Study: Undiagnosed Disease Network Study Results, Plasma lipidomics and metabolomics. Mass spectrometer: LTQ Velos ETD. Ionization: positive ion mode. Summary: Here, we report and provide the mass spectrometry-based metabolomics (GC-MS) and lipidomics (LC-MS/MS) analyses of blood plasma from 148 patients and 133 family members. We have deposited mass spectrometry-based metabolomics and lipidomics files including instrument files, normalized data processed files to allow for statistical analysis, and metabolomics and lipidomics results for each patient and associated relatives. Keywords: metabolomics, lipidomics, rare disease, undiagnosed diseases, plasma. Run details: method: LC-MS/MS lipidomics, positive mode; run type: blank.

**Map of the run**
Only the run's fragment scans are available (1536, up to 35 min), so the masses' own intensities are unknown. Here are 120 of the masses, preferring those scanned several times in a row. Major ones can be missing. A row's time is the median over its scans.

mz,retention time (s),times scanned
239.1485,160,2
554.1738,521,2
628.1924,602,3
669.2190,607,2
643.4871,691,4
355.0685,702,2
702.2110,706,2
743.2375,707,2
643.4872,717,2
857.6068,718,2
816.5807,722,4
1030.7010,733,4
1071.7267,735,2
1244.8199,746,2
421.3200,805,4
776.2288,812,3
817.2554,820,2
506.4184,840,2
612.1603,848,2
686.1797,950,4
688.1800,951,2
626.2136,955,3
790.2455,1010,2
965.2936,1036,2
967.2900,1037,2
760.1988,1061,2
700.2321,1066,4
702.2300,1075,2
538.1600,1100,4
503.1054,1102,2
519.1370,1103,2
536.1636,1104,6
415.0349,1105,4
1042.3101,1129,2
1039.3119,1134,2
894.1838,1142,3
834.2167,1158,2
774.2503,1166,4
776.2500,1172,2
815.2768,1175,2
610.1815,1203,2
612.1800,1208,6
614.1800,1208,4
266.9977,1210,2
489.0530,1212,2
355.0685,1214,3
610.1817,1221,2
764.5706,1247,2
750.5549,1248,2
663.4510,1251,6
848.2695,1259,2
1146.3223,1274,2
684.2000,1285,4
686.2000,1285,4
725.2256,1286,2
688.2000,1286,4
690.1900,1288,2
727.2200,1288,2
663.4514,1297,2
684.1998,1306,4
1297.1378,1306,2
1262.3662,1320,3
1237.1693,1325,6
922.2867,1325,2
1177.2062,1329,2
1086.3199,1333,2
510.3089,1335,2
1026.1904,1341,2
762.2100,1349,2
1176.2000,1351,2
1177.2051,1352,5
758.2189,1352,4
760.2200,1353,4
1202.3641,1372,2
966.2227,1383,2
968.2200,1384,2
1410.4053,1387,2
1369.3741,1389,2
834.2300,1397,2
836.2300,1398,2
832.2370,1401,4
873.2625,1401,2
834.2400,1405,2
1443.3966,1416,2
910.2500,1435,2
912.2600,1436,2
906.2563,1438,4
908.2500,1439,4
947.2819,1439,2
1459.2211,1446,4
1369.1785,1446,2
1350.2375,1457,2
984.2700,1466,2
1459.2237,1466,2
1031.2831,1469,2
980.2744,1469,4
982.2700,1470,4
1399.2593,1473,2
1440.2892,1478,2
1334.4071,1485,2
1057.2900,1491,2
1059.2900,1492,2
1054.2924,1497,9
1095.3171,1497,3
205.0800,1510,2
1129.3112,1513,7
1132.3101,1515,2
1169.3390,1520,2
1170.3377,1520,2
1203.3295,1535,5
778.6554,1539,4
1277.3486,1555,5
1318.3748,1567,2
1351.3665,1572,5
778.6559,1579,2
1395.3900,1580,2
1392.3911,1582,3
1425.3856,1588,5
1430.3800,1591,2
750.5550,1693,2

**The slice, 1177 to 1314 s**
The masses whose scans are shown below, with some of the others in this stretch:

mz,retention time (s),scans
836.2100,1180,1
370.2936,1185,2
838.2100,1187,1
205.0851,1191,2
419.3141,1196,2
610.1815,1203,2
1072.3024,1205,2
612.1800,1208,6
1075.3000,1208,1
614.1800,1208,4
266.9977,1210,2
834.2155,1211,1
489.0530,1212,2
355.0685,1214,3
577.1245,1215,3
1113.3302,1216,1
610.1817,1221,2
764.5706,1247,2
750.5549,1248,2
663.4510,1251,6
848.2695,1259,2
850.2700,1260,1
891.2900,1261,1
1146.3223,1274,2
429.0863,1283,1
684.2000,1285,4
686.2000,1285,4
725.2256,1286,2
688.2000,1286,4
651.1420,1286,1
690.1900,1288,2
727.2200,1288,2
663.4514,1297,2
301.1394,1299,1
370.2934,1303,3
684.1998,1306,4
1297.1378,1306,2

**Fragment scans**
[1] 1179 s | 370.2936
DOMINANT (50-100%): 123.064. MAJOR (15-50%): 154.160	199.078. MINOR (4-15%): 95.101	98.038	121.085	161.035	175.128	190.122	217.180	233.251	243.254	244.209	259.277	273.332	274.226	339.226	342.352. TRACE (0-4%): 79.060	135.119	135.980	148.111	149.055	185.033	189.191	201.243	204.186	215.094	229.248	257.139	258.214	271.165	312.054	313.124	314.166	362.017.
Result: Ion formula probably C21H40NO4+. Confidence 0.60.
Assigned peaks:
217.180 C12H25O3+
190.122 C12H16NO+
154.160 C10H20N+
123.064 C4H11O4+
121.085 C5H13O3+

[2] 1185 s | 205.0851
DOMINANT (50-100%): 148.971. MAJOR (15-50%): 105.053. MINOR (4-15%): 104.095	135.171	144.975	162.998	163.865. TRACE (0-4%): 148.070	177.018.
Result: Ion formula probably C12H13O3+. A better scan would help confirm this. Some main peaks are unassigned, so the spectrum may be mixed.

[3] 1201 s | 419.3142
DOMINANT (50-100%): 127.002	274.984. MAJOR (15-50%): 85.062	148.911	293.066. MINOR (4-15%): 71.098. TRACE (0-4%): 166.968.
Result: Ion formula probably C26H43O4+. A better scan would help confirm this. Some main peaks are unassigned, so the spectrum may be mixed.

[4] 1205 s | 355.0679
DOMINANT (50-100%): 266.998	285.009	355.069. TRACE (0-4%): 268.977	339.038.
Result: Likely siloxane background ion. Confidence 0.95.

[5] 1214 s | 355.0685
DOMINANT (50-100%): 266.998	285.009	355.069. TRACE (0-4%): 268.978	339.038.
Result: Likely siloxane background ion. Confidence 0.95.

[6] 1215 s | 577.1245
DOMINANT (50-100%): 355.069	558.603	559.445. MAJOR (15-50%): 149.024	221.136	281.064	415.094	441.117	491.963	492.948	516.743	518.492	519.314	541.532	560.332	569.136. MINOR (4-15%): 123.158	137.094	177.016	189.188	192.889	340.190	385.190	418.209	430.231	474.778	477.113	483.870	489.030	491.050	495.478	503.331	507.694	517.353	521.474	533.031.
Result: Likely siloxane background ion. A better scan would help confirm this. Confidence 0.93.

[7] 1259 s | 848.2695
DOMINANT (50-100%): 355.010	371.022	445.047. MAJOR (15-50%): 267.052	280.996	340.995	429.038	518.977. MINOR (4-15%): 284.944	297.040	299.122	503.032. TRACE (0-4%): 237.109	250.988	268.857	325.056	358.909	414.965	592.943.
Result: Likely siloxane background ion. A better scan would help confirm this. Confidence 0.93.

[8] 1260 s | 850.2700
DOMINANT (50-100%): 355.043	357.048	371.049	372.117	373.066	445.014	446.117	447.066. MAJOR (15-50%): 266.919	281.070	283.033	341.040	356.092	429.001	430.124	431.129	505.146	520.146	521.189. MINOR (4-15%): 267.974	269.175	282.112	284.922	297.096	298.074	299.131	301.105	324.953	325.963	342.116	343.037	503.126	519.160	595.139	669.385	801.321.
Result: Likely siloxane background ion. A better scan would help confirm this. Confidence 0.93.

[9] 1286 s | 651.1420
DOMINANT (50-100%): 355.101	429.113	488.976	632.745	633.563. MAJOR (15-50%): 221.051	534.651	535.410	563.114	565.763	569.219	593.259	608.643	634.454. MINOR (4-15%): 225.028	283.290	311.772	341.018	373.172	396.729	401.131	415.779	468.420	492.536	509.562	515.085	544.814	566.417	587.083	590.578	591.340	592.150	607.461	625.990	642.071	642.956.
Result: Likely siloxane background ion. A better scan would help confirm this. Confidence 0.89.

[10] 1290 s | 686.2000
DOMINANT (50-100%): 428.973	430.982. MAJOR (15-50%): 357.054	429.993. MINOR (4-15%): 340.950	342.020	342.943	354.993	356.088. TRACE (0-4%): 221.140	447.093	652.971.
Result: Likely siloxane background ion. A better scan would help confirm this. Confidence 0.93.

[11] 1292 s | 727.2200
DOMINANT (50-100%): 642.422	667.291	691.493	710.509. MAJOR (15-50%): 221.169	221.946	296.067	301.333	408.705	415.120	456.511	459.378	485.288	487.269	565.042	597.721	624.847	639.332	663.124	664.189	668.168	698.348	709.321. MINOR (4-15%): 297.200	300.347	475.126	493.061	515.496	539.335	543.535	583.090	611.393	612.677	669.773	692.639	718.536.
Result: Ion formula probably C34H40NaO16+.

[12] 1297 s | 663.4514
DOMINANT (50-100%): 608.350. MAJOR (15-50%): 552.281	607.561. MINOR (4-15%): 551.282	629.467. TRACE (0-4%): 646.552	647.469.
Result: Ion formula C42H64O4P+; adduct and structure open. A better scan would help confirm this. Some main peaks are unassigned, so the spectrum may be mixed.

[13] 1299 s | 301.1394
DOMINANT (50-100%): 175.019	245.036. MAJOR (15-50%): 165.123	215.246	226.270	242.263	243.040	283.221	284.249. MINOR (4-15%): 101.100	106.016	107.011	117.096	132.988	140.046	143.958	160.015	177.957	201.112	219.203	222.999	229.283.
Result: Ion formula probably C16H22NaO4+. A better scan would help confirm this.

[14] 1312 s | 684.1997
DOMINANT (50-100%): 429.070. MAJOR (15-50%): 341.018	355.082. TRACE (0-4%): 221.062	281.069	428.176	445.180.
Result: Likely siloxane background ion. A better scan would help confirm this. Confidence 0.93.

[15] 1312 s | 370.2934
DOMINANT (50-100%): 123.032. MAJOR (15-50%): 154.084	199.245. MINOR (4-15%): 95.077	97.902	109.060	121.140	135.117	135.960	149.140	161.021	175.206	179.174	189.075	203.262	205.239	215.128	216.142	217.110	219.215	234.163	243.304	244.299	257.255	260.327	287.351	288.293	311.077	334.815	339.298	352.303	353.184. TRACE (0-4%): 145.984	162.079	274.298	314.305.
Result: Low-mass fragments fit 149.140 C5H17N4O+, 135.117 C10H15+.

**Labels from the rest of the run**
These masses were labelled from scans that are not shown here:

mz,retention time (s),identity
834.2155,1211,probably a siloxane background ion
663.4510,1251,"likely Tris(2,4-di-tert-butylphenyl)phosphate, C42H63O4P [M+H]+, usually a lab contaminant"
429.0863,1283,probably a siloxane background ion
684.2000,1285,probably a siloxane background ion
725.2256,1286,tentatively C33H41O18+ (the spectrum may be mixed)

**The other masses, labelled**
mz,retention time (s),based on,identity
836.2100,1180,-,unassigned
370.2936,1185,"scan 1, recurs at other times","tentatively C21H40NO4+ (perhaps background, or a peak's tail)"
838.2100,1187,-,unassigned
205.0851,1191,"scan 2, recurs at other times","tentatively C12H13O3+ (the spectrum may be mixed) (perhaps background, or a peak's tail)"
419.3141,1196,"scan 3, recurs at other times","tentatively C26H43O4+ (the spectrum may be mixed) (perhaps background, or a peak's tail)"
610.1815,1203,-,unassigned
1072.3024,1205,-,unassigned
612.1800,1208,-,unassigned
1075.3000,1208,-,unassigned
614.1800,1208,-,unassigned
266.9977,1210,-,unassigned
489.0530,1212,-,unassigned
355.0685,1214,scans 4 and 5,probably a siloxane background ion
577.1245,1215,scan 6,probably a siloxane background ion
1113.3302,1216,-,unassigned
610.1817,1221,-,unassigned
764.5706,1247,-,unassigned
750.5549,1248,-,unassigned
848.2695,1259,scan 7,probably a siloxane background ion
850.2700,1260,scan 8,probably a siloxane background ion
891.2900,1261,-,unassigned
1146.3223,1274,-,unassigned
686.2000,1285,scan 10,probably a siloxane background ion
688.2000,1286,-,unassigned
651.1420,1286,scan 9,probably a siloxane background ion
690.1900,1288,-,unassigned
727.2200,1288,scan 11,tentatively C34H40NaO16+
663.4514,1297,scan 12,probably C42H64O4P+ (the spectrum may be mixed)
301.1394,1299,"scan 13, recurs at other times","tentatively C16H22NaO4+ (perhaps background, or a peak's tail)"
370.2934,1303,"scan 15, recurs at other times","unassigned (perhaps background, or a peak's tail)"
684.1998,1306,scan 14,probably a siloxane background ion
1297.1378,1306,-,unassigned